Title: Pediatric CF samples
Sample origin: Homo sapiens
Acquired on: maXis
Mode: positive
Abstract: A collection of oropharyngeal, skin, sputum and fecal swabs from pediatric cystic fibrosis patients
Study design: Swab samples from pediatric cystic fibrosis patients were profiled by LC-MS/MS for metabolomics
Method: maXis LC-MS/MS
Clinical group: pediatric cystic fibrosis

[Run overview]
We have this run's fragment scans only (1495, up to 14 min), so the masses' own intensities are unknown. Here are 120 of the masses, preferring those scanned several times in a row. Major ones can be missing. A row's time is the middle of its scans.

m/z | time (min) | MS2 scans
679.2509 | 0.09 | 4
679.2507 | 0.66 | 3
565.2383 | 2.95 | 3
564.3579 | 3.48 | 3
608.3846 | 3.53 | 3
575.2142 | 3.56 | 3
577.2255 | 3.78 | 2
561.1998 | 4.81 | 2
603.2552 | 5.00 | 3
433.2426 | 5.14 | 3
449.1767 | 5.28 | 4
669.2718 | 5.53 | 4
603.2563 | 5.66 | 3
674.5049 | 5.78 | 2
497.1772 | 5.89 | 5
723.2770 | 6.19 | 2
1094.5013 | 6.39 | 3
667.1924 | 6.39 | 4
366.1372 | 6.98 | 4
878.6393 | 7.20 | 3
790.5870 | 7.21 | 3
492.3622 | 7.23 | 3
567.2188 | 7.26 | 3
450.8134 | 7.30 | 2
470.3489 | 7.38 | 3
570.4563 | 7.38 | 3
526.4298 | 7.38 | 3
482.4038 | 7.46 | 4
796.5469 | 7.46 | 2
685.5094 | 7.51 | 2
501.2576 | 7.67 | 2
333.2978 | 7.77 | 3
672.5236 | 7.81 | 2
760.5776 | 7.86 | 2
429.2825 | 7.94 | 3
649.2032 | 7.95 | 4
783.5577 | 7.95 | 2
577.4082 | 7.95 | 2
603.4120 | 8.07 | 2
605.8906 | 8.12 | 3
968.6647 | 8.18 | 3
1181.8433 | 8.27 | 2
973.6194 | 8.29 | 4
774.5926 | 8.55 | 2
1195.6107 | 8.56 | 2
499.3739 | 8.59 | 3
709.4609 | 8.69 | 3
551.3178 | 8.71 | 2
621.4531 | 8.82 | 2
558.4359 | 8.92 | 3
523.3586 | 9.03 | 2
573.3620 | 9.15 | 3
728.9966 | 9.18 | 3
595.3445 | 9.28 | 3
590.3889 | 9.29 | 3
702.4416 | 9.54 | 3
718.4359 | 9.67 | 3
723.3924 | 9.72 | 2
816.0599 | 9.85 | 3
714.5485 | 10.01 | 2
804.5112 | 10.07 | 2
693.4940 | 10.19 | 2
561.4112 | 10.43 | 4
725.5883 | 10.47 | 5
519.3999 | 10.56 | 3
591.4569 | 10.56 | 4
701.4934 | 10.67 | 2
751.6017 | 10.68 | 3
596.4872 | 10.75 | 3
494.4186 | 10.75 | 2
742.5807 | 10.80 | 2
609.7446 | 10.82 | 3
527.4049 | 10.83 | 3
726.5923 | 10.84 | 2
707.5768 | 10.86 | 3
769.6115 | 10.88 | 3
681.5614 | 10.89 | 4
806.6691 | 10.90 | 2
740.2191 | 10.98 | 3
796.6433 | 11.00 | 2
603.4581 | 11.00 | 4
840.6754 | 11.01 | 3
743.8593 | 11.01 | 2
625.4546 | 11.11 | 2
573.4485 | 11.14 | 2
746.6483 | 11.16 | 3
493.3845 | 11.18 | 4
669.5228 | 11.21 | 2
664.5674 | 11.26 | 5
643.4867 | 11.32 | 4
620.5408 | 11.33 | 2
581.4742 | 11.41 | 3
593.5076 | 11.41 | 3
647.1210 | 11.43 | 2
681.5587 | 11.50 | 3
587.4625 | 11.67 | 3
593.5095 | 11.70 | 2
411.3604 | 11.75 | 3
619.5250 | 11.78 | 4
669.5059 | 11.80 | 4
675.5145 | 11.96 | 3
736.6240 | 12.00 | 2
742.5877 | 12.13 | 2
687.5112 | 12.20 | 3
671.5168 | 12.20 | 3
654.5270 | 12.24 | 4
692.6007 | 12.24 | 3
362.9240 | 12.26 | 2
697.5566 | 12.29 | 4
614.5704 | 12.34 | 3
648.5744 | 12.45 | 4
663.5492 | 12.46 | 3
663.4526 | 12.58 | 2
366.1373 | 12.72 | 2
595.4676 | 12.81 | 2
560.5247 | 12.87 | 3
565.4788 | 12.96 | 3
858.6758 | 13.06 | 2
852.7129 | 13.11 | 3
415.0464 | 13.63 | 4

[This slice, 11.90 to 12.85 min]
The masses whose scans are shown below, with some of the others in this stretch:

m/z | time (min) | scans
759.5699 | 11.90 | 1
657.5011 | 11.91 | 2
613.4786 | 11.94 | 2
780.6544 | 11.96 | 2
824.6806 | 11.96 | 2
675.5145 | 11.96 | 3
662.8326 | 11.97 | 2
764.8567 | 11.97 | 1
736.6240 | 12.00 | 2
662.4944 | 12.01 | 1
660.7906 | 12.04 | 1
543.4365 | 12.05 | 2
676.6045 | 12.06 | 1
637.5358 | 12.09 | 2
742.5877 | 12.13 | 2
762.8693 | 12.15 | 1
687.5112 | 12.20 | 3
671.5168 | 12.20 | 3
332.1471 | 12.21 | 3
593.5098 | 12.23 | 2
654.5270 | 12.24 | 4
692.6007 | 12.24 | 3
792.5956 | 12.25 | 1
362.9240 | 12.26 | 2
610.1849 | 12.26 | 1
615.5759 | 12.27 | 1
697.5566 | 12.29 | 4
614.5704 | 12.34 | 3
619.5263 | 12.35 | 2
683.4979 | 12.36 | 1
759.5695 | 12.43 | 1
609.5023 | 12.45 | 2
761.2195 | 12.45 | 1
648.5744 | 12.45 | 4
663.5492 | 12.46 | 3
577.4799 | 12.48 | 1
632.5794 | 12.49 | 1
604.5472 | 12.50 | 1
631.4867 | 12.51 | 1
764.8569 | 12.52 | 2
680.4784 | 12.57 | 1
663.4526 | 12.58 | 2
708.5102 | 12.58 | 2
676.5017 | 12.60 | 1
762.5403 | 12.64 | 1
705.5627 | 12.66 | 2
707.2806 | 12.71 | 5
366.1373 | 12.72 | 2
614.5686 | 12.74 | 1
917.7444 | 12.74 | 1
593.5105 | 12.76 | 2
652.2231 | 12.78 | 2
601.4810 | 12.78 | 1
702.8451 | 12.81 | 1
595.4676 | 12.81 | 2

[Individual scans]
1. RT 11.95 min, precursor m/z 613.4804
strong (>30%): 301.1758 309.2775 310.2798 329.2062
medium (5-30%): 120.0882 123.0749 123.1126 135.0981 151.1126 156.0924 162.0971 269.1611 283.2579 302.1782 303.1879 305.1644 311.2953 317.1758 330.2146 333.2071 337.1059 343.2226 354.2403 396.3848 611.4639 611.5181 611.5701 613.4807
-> Tentative composition C39H65O5+. This scan alone may not settle the call. Much of the strong signal is not assigned to this ion.

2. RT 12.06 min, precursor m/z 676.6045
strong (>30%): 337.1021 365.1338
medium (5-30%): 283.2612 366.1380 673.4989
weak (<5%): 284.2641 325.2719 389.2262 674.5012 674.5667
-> Tentative composition C39H82NO7+.

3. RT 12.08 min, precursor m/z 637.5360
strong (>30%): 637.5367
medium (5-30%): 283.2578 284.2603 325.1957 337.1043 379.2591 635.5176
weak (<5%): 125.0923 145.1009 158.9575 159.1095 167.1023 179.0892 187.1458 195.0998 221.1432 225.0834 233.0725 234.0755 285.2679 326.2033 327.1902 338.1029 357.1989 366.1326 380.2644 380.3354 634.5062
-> Tentative composition C39H73O6+. This scan alone may not settle the call.

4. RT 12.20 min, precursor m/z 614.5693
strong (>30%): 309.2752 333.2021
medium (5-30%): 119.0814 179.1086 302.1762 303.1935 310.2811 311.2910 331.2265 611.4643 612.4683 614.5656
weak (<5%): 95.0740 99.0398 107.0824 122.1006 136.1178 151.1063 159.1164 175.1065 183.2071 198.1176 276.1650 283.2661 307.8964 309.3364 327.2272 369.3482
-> Tentative composition C37H76NO5+. This scan alone may not settle the call. Much of the strong signal is not assigned to this ion.

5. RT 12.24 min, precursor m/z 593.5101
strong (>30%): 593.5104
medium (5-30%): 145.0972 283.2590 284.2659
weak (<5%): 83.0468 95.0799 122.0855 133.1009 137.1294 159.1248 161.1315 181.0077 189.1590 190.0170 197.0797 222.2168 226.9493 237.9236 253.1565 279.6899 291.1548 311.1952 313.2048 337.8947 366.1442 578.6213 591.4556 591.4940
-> Tentative composition C35H70NaO5+. This ion alone may not settle the call.

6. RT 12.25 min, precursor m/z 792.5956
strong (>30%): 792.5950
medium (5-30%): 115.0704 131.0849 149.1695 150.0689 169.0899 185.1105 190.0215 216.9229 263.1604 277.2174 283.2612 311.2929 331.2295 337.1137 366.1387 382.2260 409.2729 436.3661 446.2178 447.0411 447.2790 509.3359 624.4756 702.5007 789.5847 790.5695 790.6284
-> Composition C44H83NNaO9+; not identified further. This ion alone may not settle the call.

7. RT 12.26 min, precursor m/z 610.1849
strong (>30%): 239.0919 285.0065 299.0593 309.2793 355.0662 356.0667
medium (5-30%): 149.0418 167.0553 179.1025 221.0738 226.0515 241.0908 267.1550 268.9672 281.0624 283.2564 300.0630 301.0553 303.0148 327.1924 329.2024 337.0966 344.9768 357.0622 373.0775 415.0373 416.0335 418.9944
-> Likely siloxane background ion. This scan alone may not settle the call.

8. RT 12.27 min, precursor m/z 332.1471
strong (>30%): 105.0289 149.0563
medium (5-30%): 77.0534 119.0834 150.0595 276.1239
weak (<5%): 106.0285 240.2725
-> Tentative composition C18H22NO5+. This scan alone may not settle the call. Much of the strong signal is not assigned to this ion.

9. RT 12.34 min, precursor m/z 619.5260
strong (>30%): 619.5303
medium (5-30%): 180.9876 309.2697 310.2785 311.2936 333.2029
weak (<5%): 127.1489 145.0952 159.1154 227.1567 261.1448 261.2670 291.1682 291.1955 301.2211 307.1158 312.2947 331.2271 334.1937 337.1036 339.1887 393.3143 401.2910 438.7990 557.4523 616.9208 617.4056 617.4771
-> Tentative composition C39H71O5+. This scan alone may not settle the call.

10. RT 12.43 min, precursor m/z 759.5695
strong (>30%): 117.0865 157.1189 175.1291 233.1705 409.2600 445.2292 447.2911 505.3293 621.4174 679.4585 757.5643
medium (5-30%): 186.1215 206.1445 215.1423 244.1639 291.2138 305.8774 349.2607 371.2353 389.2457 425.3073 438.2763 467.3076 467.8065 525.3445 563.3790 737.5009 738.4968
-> Tentative composition C44H80NaO8+. This ion alone may not settle the call. Much of the strong signal is not assigned to this ion.

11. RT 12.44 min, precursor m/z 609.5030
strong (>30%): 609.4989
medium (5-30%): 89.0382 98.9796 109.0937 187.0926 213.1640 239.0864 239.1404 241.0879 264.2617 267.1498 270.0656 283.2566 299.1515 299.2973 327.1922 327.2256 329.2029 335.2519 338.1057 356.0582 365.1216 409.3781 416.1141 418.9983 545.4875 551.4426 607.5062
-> Precursor loses CH2O2 + H2O to 545.4875. Small ions: 89.0382 C7H5+.

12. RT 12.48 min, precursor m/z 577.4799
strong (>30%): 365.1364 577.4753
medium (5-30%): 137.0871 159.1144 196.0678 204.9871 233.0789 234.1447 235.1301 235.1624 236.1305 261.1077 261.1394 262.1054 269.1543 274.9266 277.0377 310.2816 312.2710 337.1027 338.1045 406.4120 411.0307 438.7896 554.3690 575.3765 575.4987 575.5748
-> Tentative composition C34H66NaO5+. This ion alone may not settle the call.

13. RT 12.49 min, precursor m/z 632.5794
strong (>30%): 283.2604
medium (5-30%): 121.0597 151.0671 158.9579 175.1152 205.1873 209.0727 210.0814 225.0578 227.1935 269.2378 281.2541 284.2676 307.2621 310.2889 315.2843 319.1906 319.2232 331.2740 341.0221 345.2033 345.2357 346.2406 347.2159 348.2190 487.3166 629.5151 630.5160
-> Composition C37H78NO6+; not identified further. This scan alone may not settle the call.

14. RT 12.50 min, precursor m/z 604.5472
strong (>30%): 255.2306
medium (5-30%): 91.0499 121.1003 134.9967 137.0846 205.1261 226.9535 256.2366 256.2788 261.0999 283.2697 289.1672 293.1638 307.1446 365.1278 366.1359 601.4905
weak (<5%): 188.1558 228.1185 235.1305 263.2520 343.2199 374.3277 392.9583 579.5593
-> Small ions: 121.1003 C9H13+. Formula candidates: C35H74NO6+ 0.09.

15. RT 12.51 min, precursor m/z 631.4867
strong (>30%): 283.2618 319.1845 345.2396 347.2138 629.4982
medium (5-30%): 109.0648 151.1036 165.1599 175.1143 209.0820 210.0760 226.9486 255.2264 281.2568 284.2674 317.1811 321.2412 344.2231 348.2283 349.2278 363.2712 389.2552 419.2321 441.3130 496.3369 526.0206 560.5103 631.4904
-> Tentative composition C37H68NaO6+. This ion alone may not settle the call.

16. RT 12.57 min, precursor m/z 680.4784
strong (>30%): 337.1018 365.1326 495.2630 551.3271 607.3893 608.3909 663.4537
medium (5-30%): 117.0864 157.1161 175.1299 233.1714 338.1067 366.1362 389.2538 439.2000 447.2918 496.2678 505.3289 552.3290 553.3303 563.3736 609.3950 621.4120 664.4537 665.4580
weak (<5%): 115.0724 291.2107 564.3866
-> Tentative composition C42H67NO4P+. This scan alone may not settle the call.

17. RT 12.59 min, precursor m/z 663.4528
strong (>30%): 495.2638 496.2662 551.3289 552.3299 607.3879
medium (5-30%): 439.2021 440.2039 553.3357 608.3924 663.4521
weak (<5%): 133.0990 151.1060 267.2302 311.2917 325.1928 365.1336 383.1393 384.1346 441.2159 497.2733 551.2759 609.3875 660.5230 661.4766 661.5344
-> [M+H]+, C42H63O4P, CC(C)(C)c1ccc(OP(=O)(Oc2ccc(C(C)(C)C)cc2C(C)(C)C)Oc2ccc(C(C)(C)C)cc2C(C)(C)C)c(C(C)(C)C)c1, Tris(2,4-di-tert-butylphenyl)phosphate [level 2].
Fragment ions: 383.1393: C22H24O4P+; 439.2021: C26H32O4P+; 441.2159: C26H34O4P+; 495.2638: C30H40O4P+; 551.3289: C34H48O4P+; 607.3879: C38H56O4P+ loss of C4H8; 663.4521: precursor

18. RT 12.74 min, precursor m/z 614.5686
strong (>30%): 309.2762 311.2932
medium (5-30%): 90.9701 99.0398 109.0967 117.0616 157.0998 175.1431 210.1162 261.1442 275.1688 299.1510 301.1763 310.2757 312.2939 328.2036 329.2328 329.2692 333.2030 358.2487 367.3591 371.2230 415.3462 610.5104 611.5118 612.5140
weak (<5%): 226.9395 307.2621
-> Tentative composition C37H76NO5+.

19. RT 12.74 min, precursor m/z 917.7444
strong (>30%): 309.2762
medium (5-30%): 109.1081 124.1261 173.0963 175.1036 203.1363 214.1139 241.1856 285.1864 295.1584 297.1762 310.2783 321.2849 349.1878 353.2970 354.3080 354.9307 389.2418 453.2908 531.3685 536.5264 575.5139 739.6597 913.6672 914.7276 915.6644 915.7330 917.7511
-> Tentative composition C59H98NO6+. What was isolated is the M+1 isotope of that ion.

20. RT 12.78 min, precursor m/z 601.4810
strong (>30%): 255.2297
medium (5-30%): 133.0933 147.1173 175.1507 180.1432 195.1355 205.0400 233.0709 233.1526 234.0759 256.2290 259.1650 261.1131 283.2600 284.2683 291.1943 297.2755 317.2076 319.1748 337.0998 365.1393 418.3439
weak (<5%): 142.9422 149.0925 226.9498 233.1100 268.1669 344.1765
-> Tentative composition C38H65O5+. This scan alone may not settle the call.

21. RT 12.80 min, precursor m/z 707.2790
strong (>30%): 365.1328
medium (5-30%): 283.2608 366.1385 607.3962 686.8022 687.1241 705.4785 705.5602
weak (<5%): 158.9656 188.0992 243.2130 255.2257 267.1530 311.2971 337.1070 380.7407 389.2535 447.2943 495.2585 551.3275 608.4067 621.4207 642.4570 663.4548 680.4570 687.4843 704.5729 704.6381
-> Tentative composition C40H44NaO10+. This scan alone may not settle the call.
Fragment ions: 365.1328: C29H17+

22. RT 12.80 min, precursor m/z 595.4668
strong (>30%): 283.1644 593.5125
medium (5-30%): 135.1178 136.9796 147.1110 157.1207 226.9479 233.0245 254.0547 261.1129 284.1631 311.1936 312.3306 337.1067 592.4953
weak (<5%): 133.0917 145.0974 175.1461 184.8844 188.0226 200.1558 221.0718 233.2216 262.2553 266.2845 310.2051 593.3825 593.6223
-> Tentative composition C39H63O4+. This scan alone may not settle the call. Much of the strong signal is not assigned to this ion.

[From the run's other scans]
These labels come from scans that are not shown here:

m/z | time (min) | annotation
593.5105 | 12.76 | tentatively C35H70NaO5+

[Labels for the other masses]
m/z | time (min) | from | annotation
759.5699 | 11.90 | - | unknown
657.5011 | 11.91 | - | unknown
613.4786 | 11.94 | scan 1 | tentatively C39H65O5+ (the spectrum may be mixed)
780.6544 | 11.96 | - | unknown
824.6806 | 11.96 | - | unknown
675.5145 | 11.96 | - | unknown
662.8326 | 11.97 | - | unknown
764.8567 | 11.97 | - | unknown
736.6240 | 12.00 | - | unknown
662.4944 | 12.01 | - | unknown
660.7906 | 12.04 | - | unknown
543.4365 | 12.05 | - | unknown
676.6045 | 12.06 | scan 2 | tentatively C39H82NO7+
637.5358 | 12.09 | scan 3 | tentatively C39H73O6+
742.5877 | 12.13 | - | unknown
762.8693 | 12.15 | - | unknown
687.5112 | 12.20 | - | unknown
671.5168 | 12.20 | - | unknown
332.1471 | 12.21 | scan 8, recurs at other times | tentatively C18H22NO5+ (the spectrum may be mixed) (perhaps background, or a peak's tail)
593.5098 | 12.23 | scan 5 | tentatively C35H70NaO5+
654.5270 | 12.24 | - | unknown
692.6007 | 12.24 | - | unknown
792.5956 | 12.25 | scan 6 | probably C44H83NNaO9+
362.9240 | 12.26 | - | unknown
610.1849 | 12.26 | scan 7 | probably a siloxane background ion
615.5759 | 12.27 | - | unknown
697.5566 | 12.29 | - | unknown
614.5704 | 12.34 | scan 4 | tentatively C37H76NO5+ (the spectrum may be mixed)
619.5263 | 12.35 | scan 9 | tentatively C39H71O5+
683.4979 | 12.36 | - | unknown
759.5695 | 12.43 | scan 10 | tentatively C44H80NaO8+ (the spectrum may be mixed)
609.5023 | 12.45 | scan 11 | unknown
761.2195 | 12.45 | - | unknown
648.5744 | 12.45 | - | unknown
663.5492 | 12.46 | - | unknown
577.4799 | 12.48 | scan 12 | tentatively C34H66NaO5+
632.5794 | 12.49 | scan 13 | probably C37H78NO6+
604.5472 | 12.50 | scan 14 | unknown
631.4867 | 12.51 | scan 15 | tentatively C37H68NaO6+
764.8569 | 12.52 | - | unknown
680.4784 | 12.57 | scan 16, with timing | probably [M+NH4]+ of the molecule that gives 663.4526 (putatively Tris(2,4-di-tert-butylphenyl)phosphate), usually a lab contaminant
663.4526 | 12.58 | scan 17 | putatively Tris(2,4-di-tert-butylphenyl)phosphate, C42H63O4P [M+H]+, usually a lab contaminant
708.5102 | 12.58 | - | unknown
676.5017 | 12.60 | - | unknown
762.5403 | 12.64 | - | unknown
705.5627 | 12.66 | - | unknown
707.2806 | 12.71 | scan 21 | tentatively C40H44NaO10+
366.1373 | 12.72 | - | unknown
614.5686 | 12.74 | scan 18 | tentatively C37H76NO5+
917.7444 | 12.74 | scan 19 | perhaps an isotope peak of C59H98NO6+
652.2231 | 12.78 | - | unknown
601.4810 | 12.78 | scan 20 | tentatively C38H65O5+
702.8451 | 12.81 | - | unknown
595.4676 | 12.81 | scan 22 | tentatively C39H63O4+ (the spectrum may be mixed)

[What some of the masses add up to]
- At 12.58 min, 2 masses probably come from one molecule, putatively Tris(2,4-di-tert-butylphenyl)phosphate (C42H63O4P), usually a lab contaminant: 663.4526 [M+H]+ and 680.4784 [M+NH4]+.